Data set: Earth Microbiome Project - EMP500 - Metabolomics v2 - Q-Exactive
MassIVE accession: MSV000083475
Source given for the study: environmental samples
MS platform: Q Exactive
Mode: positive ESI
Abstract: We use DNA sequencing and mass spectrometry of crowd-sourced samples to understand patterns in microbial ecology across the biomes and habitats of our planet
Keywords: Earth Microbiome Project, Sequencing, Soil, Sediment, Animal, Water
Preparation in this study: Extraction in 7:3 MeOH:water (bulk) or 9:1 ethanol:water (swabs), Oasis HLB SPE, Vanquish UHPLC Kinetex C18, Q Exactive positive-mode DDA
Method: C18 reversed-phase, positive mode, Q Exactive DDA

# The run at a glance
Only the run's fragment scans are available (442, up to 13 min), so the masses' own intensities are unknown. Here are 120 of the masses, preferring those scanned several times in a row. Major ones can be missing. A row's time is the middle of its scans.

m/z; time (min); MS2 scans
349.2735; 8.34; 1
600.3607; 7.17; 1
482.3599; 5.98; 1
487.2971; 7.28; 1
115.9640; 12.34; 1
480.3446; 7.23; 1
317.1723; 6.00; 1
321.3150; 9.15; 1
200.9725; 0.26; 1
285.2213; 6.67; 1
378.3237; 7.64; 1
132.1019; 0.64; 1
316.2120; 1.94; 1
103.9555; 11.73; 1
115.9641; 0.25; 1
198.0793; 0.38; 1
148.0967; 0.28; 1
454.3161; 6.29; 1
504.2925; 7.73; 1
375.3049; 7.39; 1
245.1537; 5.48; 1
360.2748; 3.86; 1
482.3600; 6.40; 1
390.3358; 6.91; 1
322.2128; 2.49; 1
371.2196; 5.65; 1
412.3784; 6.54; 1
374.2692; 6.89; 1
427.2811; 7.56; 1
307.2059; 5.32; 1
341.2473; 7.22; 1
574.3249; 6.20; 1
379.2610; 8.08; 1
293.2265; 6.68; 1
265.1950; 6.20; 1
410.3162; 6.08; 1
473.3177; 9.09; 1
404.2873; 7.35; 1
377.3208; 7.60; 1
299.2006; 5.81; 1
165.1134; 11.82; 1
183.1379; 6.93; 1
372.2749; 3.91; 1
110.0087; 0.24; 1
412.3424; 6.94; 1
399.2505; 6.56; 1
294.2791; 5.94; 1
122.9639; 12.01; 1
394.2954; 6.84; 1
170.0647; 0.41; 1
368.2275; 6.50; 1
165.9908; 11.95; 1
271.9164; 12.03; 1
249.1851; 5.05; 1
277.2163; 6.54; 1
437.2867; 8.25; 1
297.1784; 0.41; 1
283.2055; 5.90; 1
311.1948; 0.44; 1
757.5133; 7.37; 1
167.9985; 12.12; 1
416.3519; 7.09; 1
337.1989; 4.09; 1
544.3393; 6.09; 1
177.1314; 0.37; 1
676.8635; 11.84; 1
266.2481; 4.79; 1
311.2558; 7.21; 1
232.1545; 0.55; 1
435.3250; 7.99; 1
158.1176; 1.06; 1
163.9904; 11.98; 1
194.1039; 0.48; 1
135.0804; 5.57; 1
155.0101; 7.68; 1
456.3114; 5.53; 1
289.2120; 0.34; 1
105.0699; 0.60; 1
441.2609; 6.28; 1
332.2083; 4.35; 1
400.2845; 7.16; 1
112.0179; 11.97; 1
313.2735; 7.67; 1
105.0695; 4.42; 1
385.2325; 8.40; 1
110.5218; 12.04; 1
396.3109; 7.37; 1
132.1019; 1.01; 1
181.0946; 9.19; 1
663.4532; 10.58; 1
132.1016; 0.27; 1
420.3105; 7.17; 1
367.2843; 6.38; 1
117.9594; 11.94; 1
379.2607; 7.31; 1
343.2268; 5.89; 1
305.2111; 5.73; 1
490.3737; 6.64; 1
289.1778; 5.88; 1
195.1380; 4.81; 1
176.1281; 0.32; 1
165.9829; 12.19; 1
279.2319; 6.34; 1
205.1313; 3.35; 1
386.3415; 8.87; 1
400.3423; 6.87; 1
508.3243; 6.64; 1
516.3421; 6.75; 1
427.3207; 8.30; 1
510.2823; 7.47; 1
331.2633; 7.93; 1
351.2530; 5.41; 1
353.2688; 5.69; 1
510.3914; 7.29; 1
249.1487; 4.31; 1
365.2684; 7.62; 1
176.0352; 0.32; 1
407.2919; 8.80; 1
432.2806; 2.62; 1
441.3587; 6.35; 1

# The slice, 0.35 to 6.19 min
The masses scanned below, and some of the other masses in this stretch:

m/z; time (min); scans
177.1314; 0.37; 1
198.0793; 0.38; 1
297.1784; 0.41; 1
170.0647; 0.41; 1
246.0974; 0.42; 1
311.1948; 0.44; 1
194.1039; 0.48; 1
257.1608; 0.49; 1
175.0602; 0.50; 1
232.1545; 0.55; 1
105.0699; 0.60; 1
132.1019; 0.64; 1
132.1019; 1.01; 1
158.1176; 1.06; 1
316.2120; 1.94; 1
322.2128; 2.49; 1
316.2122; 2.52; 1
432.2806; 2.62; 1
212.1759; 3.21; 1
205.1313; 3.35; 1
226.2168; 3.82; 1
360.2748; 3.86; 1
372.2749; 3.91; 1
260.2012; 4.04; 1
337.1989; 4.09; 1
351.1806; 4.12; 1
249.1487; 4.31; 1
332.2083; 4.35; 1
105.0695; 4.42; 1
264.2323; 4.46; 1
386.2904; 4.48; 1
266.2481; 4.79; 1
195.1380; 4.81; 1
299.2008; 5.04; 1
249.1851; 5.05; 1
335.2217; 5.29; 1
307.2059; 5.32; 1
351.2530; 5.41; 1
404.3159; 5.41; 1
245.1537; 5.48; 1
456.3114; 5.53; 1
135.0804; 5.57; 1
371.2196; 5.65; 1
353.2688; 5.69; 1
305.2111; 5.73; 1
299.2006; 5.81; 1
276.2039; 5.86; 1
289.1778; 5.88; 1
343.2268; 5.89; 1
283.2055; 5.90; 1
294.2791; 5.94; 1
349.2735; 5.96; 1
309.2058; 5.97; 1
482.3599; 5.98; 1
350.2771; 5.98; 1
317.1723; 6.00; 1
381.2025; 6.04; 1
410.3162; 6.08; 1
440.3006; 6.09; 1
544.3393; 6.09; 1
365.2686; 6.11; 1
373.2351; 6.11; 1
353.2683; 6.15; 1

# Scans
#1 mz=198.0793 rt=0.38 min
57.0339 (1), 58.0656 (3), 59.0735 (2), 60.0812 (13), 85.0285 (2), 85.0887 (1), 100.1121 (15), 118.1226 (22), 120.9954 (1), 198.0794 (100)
Best ion formula, uncertain: C6H16NO4S+. Class: Organic sulfuric acids and derivatives.
Peaks:
- m/z 57.0339 C3H5O+
- m/z 58.0656 C3H8N+
- m/z 60.0812 C3H10N+
- m/z 85.0285 C4H5O2+
- m/z 100.1121 C6H14N+ (H2O4S lost)
- m/z 118.1226 C6H16NO+ (SO3 lost)
- m/z 120.9954 C3H5O3S+
- m/z 198.0794 C6H16NO4S+ precursor

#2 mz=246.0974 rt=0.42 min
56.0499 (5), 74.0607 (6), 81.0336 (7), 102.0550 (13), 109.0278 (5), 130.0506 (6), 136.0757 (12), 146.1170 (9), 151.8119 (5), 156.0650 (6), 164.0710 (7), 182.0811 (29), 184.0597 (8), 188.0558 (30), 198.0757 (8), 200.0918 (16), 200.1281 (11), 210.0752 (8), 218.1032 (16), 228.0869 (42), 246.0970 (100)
Ion formula C10H16NO6+; adduct and structure open.
Peaks:
- m/z 56.0499 C3H6N+
- m/z 74.0607 C3H8NO+
- m/z 81.0336 C5H5O+
- m/z 102.0550 C4H8NO2+
- m/z 109.0278 C6H5O2+
- m/z 130.0506 C5H8NO3+
- m/z 136.0757 C8H10NO+
- m/z 146.1170 C7H16NO2+ (C3O4 lost)
- m/z 156.0650 C7H10NO3+ (C3H6O3 lost)
- m/z 164.0710 C9H10NO2+
- m/z 182.0811 C9H12NO3+ (CH2O2 + H2O lost)
- m/z 184.0597 C8H10NO4+ (C2H6O2 lost)
- m/z 188.0558 C7H10NO5+ (C3H6O lost)
- m/z 198.0757 C9H12NO4+ (CH4O2 lost)
- m/z 200.0918 C9H14NO4+ (CH2O2 lost)
- m/z 210.0752 C10H12NO4+ (2 H2O lost)
- m/z 218.1032 C9H16NO5+ (CO lost)
- m/z 228.0869 C10H14NO5+ (H2O lost)
- m/z 246.0970 C10H16NO6+ precursor

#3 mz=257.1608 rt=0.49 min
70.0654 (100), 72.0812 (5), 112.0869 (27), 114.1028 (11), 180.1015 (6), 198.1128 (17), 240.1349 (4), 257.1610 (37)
Ion formula C11H21N4O3+; adduct and structure open. Class: Carboxylic acids and derivatives.
Peaks:
- m/z 70.0654 C4H8N+
- m/z 72.0812 C4H10N+
- m/z 112.0869 C5H10N3+
- m/z 114.1028 C5H12N3+
- m/z 180.1015 C10H14NO2+ (CH7N3O lost)
- m/z 198.1128 C10H16NO3+ (CH5N3 lost)
- m/z 240.1349 C11H18N3O3+ (NH3 lost)
- m/z 257.1610 C11H21N4O3+ precursor

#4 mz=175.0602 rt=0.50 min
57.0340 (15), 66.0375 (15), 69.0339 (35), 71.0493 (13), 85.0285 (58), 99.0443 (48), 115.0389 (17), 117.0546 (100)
Ion formula C7H11O5+; adduct and structure open.
Peaks:
- m/z 57.0340 C3H5O+
- m/z 69.0339 C4H5O+
- m/z 71.0493 C4H7O+
- m/z 85.0285 C4H5O2+ (C3H6O3 lost)
- m/z 99.0443 C5H7O2+ (C2H4O3 lost)
- m/z 115.0389 C5H7O3+ (C2H4O2 lost)
- m/z 117.0546 C5H9O3+ (C2H2O2 lost)

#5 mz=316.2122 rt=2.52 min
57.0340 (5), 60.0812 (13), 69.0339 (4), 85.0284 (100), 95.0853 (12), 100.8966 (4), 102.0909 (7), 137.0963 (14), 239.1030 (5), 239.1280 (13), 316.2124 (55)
[M+H]+ of CAR 9:1;O, C16H29NO5 (rule-based lipid annotation). Only the carbons, unsaturation and extra oxygens of the chain are known.
Peaks:
- m/z 57.0340 C3H5O+
- m/z 60.0812 C3H10N+
- m/z 69.0339 C4H5O+
- m/z 85.0284 C4H5O2+
- m/z 95.0853 C7H11+
- m/z 102.0909 C5H12NO+
- m/z 137.0963 C9H13O+
- m/z 239.1280 C13H19O4+
- m/z 316.2124 C16H30NO5+ precursor

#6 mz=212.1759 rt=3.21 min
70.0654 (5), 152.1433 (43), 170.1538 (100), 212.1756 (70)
C11H22N3O+; most likely C11H21N3O as [M+H]+. No structure assigned.
Peaks:
- m/z 70.0654 C4H8N+
- m/z 152.1433 C10H18N+ (CH4N2O lost)
- m/z 170.1538 C10H20NO+ (CH2N2 lost)
- m/z 212.1756 C11H22N3O+ precursor

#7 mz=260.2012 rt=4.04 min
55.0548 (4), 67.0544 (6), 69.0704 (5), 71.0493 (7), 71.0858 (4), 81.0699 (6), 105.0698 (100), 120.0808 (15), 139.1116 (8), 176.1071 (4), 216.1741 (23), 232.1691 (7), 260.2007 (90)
Ion formula C17H26NO+; adduct and structure open.
Peaks:
- m/z 67.0544 C5H7+
- m/z 69.0704 C5H9+
- m/z 71.0493 C4H7O+
- m/z 71.0858 C5H11+
- m/z 81.0699 C6H9+
- m/z 105.0698 C8H9+
- m/z 120.0808 C8H10N+
- m/z 139.1116 C9H15O+
- m/z 176.1071 C11H14NO+ (C6H12 lost)
- m/z 216.1741 C15H22N+ (C2H4O lost)
- m/z 232.1691 C15H22NO+ (C2H4 lost)
- m/z 260.2007 C17H26NO+ precursor

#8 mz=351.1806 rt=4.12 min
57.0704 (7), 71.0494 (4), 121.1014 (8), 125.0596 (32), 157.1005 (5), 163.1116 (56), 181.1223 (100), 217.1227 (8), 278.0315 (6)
Best ion formula, uncertain: C19H27O6+.
Structure candidates for C19H26O6 [M+H]+, most likely first:
- 24% CC(=CC=C(O)C(=O)O)C(=O)CCC1C(=O)CCC2(C)C(O)CCC12
- 76% something else
Peaks:
- m/z 57.0704 C4H9+
- m/z 121.1014 C9H13+
- m/z 125.0596 C7H9O2+
- m/z 157.1005 C12H13+
- m/z 163.1116 C11H15O+
- m/z 181.1223 C11H17O2+
- m/z 217.1227 C14H17O2+

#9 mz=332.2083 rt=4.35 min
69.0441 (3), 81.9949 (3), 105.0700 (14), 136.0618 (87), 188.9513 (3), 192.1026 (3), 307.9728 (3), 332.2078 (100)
Candidate ion formulas, none certain: C17H26N5O2+ 0.63. If right, neutral C17H25N5O2, [M+H]+. If C17H26N5O2+: assigned product ions: 136.0618 C5H6N5+, 105.0700 C8H9+. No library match.

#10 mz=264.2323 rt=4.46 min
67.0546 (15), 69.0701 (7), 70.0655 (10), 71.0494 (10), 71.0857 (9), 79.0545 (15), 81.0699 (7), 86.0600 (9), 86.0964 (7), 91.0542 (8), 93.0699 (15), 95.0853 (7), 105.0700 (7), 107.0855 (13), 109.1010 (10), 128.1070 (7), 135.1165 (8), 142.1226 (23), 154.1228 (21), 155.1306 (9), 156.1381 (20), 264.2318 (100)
Best ion formula, uncertain: C17H30NO+.
Peaks:
- m/z 67.0546 C5H7+
- m/z 69.0701 C5H9+
- m/z 70.0655 C4H8N+
- m/z 71.0494 C4H7O+
- m/z 71.0857 C5H11+
- m/z 79.0545 C6H7+
- m/z 81.0699 C6H9+
- m/z 86.0600 C4H8NO+
- m/z 86.0964 C5H12N+
- m/z 91.0542 C7H7+
- m/z 93.0699 C7H9+
- m/z 95.0853 C7H11+
- m/z 105.0700 C8H9+
- m/z 107.0855 C8H11+
- m/z 109.1010 C8H13+
- m/z 128.1070 C7H14NO+
- m/z 135.1165 C10H15+
- m/z 142.1226 C8H16NO+
- m/z 154.1228 C9H16NO+
- m/z 156.1381 C9H18NO+
- m/z 264.2318 C17H30NO+ precursor

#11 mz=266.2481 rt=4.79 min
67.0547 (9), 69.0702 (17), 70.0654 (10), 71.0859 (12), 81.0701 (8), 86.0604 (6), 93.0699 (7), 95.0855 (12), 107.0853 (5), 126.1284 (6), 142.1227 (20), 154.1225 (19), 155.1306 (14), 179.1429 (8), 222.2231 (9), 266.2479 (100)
Ion formula C17H32NO+; adduct and structure open.
Peaks:
- m/z 67.0547 C5H7+
- m/z 69.0702 C5H9+
- m/z 70.0654 C4H8N+
- m/z 71.0859 C5H11+
- m/z 81.0701 C6H9+
- m/z 86.0604 C4H8NO+
- m/z 93.0699 C7H9+
- m/z 95.0855 C7H11+
- m/z 107.0853 C8H11+
- m/z 126.1284 C8H16N+
- m/z 142.1227 C8H16NO+
- m/z 154.1225 C9H16NO+
- m/z 179.1429 C12H19O+ (C5H13N lost)
- m/z 266.2479 C17H32NO+ precursor

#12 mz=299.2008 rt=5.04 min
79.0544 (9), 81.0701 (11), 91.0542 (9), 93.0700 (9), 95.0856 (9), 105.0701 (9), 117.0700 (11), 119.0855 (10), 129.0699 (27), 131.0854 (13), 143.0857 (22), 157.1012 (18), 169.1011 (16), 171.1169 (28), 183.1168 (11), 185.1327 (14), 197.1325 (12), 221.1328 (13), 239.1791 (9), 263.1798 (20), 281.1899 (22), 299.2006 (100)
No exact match. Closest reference: FA 20:5;O ([M+H-H2O]+ 301.2162), shifted by -2.0157 (-H2). That gives C20H27O2+. The formula is firmer than the structure.
Peaks:
- m/z 79.0544 C6H7+
- m/z 81.0701 C6H9+
- m/z 91.0542 C7H7+
- m/z 93.0700 C7H9+
- m/z 95.0856 C7H11+
- m/z 105.0701 C8H9+
- m/z 117.0700 C9H9+
- m/z 119.0855 C9H11+
- m/z 129.0699 C10H9+
- m/z 131.0854 C10H11+
- m/z 143.0857 C11H11+
- m/z 157.1012 C12H13+
- m/z 169.1011 C13H13+
- m/z 171.1169 C13H15+
- m/z 183.1168 C14H15+
- m/z 185.1327 C14H17+
- m/z 197.1325 C15H17+
- m/z 239.1791 C18H23+ (C2H4O2 lost)
- m/z 263.1798 C20H23+ (2 H2O lost)
- m/z 281.1899 C20H25O+ (H2O lost)
- m/z 299.2006 C20H27O2+ precursor

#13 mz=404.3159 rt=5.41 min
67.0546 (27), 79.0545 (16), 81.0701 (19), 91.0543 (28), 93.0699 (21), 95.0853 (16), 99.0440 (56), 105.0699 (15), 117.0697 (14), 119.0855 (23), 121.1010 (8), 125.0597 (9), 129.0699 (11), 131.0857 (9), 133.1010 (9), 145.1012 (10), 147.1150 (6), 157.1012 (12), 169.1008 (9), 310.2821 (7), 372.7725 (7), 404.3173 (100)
Ion formula C25H42NO3+; adduct and structure open.
Peaks:
- m/z 67.0546 C5H7+
- m/z 79.0545 C6H7+
- m/z 81.0701 C6H9+
- m/z 91.0543 C7H7+
- m/z 93.0699 C7H9+
- m/z 95.0853 C7H11+
- m/z 99.0440 C5H7O2+
- m/z 105.0699 C8H9+
- m/z 117.0697 C9H9+
- m/z 119.0855 C9H11+
- m/z 121.1010 C9H13+
- m/z 125.0597 C7H9O2+
- m/z 129.0699 C10H9+
- m/z 131.0857 C10H11+
- m/z 133.1010 C10H13+
- m/z 145.1012 C11H13+
- m/z 157.1012 C12H13+
- m/z 169.1008 C13H13+
- m/z 404.3173 C25H42NO3+ precursor

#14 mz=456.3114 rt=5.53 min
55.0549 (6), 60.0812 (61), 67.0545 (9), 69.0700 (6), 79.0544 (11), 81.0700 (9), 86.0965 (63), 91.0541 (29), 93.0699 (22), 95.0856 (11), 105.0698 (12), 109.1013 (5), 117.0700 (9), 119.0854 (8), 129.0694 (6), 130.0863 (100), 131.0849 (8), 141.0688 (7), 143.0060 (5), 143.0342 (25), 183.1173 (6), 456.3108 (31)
Ion formula C28H42NO4+; adduct and structure open.
Peaks:
- m/z 55.0549 C4H7+
- m/z 60.0812 C3H10N+
- m/z 67.0545 C5H7+
- m/z 69.0700 C5H9+
- m/z 79.0544 C6H7+
- m/z 81.0700 C6H9+
- m/z 86.0965 C5H12N+
- m/z 91.0541 C7H7+
- m/z 93.0699 C7H9+
- m/z 95.0856 C7H11+
- m/z 105.0698 C8H9+
- m/z 109.1013 C8H13+
- m/z 117.0700 C9H9+
- m/z 119.0854 C9H11+
- m/z 129.0694 C10H9+
- m/z 130.0863 C6H12NO2+
- m/z 131.0849 C10H11+
- m/z 143.0342 C6H7O4+
- m/z 183.1173 C14H15+
- m/z 456.3108 C28H42NO4+ precursor

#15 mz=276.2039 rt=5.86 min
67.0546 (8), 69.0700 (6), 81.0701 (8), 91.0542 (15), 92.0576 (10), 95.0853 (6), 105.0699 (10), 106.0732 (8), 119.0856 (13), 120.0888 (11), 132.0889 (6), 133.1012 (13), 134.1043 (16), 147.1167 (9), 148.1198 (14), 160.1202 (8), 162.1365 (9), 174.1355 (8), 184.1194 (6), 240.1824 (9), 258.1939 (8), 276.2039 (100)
Ion formula C18H27O2+; adduct and structure open. The selected precursor is its M+1 isotope peak.

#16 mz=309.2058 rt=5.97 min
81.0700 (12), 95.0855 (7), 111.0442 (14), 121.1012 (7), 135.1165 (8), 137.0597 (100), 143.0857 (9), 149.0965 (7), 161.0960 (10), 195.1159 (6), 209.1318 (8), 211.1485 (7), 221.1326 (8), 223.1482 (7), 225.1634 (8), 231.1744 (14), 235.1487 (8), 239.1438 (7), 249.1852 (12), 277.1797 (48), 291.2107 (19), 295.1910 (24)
C18H29O4+; most likely C18H28O4 as [M+H]+. No structure assigned.
Peaks:
- m/z 81.0700 C6H9+
- m/z 95.0855 C7H11+
- m/z 111.0442 C6H7O2+
- m/z 121.1012 C9H13+
- m/z 135.1165 C10H15+
- m/z 137.0597 C8H9O2+
- m/z 143.0857 C11H11+
- m/z 149.0965 C10H13O+
- m/z 161.0960 C11H13O+
- m/z 195.1159 C15H15+
- m/z 209.1318 C16H17+
- m/z 211.1485 C16H19+
- m/z 221.1326 C17H17+
- m/z 223.1482 C17H19+
- m/z 225.1634 C17H21+
- m/z 231.1744 C16H23O+ (C2H6O3 lost)
- m/z 239.1438 C17H19O+
- m/z 249.1852 C16H25O2+ (C2H4O2 lost)
- m/z 277.1797 C17H25O3+ (CH4O lost)
- m/z 295.1910 C17H27O4+ (CH2 lost)

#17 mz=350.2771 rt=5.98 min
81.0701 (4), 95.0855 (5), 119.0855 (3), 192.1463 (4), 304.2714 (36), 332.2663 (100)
Best ion formula, uncertain: C22H37O3+. The selected precursor is its M+1 isotope peak.

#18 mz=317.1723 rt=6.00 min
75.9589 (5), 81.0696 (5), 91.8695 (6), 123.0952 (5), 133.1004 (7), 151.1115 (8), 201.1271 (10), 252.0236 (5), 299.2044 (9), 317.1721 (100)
Best ion formula, uncertain: C17H26NaO4+.

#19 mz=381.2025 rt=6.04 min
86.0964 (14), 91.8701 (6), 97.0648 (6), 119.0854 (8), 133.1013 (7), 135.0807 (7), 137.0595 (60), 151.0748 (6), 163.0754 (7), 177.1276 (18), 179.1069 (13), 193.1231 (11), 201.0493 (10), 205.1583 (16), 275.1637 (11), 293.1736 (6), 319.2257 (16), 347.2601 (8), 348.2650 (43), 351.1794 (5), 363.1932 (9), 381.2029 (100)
By mass alone: 135.0807 C9H11O+, 133.1013 C10H13+, 119.0854 C9H11+, 97.0648 C6H9O+, 86.0964 C5H12N+. Often a marker: 86.0964 (leucine or isoleucine immonium); isomers are possible. No formula scored well. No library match.

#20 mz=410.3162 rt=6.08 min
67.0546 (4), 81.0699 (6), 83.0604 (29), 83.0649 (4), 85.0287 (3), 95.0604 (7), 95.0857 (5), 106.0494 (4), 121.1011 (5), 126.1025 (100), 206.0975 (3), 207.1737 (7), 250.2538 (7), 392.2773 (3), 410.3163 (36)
Best ion formula, uncertain: C26H40N3O+.
Peaks:
- m/z 67.0546 C5H7+
- m/z 81.0699 C6H9+
- m/z 83.0604 C4H7N2+
- m/z 95.0604 C5H7N2+
- m/z 95.0857 C7H11+
- m/z 121.1011 C9H13+
- m/z 126.1025 C6H12N3+
- m/z 207.1737 C14H23O+
- m/z 250.2538 C17H32N+
- m/z 410.3163 C26H40N3O+ precursor

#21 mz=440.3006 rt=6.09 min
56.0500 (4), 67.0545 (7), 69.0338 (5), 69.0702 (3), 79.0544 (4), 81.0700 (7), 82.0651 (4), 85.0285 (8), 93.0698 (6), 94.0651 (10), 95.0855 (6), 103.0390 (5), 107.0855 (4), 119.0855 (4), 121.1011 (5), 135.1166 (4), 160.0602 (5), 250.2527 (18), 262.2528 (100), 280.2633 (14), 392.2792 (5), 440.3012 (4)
Best ion formula, uncertain: C24H42NO6+.
Peaks:
- m/z 67.0545 C5H7+
- m/z 69.0338 C4H5O+
- m/z 79.0544 C6H7+
- m/z 81.0700 C6H9+
- m/z 82.0651 C5H8N+
- m/z 85.0285 C4H5O2+
- m/z 93.0698 C7H9+
- m/z 94.0651 C6H8N+
- m/z 95.0855 C7H11+
- m/z 103.0390 C4H7O3+
- m/z 119.0855 C9H11+
- m/z 121.1011 C9H13+
- m/z 135.1166 C10H15+
- m/z 160.0602 C6H10NO4+
- m/z 250.2527 C17H32N+
- m/z 262.2528 C18H32N+
- m/z 280.2633 C18H34NO+
- m/z 392.2792 C23H38NO4+ (CH4O2 lost)
- m/z 440.3012 C24H42NO6+ precursor

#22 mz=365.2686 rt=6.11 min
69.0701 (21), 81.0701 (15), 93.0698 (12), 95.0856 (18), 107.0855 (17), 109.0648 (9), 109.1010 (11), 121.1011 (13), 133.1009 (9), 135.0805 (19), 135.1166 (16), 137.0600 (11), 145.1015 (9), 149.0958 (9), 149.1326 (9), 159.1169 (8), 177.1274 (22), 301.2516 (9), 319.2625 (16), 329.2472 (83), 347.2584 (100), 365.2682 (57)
Level 3: related to the [M+H]+ ion of Isomuronic acid, CC(=O)CCCCCCCCCCCCCC1OC(=O)C(C)=C1C(=O)O, with +CH2 -O (-1.9793 Da). So [M+H]+ of C22H36O4. The link is tentative.
Peaks:
- m/z 69.0701 C5H9+
- m/z 81.0701 C6H9+
- m/z 93.0698 C7H9+
- m/z 95.0856 C7H11+
- m/z 107.0855 C8H11+
- m/z 109.0648 C7H9O+
- m/z 109.1010 C8H13+
- m/z 121.1011 C9H13+
- m/z 133.1009 C10H13+
- m/z 135.0805 C9H11O+
- m/z 135.1166 C10H15+
- m/z 137.0600 C8H9O2+
- m/z 145.1015 C11H13+
- m/z 149.0958 C10H13O+
- m/z 149.1326 C11H17+
- m/z 159.1169 C12H15+
- m/z 301.2516 C21H33O+ (CH2O2 + H2O lost)
- m/z 319.2625 C21H35O2+ (CH2O2 lost)
- m/z 329.2472 C22H33O2+ (2 H2O lost)
- m/z 347.2584 C22H35O3+ (H2O lost)
- m/z 365.2682 C22H37O4+ precursor

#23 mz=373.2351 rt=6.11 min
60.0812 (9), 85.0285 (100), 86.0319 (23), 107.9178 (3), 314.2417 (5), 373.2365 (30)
Ion formula C21H34NaO4+; adduct and structure open. Another ion of the same compound would help confirm this.
Peaks:
- m/z 85.0285 C4H5O2+
- m/z 373.2365 C21H34NaO4+ precursor

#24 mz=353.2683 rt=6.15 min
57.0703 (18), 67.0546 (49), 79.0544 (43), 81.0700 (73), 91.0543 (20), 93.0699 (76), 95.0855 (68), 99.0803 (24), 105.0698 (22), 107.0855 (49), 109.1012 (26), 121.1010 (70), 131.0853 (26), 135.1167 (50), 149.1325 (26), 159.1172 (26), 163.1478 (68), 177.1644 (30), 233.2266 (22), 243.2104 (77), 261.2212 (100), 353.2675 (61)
Tentatively the lipid MG 18:3 (C21H36O4, [M+H]+).
Peaks:
- m/z 57.0703 C4H9+
- m/z 67.0546 C5H7+
- m/z 79.0544 C6H7+
- m/z 81.0700 C6H9+
- m/z 91.0543 C7H7+
- m/z 93.0699 C7H9+
- m/z 95.0855 C7H11+
- m/z 99.0803 C6H11O+
- m/z 105.0698 C8H9+
- m/z 107.0855 C8H11+
- m/z 109.1012 C8H13+
- m/z 121.1010 C9H13+
- m/z 131.0853 C10H11+
- m/z 135.1167 C10H15+
- m/z 149.1325 C11H17+
- m/z 159.1172 C12H15+
- m/z 163.1478 C12H19+
- m/z 177.1644 C13H21+
- m/z 233.2266 C17H29+
- m/z 243.2104 C18H27+
- m/z 261.2212 C18H29O+ (C3H8O3 lost)
- m/z 353.2675 C21H37O4+ precursor

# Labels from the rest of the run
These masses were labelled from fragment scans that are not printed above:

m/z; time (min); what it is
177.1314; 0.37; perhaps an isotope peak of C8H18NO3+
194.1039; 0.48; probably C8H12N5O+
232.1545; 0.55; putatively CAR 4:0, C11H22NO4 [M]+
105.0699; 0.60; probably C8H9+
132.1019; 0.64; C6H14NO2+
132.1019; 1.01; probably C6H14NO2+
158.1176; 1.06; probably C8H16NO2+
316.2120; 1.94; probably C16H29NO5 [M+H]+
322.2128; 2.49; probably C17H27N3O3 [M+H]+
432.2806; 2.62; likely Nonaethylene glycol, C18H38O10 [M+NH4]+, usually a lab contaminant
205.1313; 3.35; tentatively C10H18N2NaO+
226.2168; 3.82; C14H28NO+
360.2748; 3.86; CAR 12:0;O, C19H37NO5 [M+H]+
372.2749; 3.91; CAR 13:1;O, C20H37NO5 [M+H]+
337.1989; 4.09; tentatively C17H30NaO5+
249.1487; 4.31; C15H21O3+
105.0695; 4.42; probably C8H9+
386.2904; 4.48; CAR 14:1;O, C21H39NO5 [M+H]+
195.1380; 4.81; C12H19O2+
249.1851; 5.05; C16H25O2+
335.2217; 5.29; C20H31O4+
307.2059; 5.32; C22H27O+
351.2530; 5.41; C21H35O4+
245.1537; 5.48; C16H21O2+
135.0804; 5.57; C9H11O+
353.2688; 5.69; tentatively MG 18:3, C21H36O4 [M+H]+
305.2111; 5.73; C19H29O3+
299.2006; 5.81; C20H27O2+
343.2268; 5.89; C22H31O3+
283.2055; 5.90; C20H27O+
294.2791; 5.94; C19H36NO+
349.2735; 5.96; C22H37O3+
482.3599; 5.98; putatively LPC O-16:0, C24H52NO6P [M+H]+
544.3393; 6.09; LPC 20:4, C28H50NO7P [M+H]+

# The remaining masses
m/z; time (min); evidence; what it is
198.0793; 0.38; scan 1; tentatively C6H16NO4S+
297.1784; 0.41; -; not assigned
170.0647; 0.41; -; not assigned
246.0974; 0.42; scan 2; C10H16NO6+
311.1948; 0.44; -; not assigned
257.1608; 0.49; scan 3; C11H21N4O3+
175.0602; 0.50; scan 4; C7H11O5+
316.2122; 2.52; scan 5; CAR 9:1;O, C16H29NO5 [M+H]+
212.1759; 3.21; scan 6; probably C11H21N3O [M+H]+
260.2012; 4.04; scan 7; C17H26NO+
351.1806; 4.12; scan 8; tentatively C19H27O6+
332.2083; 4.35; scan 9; not assigned
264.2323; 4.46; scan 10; tentatively C17H30NO+
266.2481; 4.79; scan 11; C17H32NO+
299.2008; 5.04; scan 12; C20H27O2+
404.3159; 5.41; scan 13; C25H42NO3+
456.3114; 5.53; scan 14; C28H42NO4+
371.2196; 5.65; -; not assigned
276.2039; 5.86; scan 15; perhaps an isotope peak of C18H27O2+
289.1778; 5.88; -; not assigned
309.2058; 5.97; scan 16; probably C18H28O4 [M+H]+
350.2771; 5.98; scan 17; perhaps an isotope peak of C22H37O3+
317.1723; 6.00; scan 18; tentatively C17H26NaO4+
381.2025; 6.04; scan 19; not assigned
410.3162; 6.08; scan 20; tentatively C26H40N3O+
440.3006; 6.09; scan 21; tentatively C24H42NO6+
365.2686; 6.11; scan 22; probably C22H36O4 [M+H]+
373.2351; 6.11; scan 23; probably C21H34NaO4+
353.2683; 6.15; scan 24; tentatively MG 18:3, C21H36O4 [M+H]+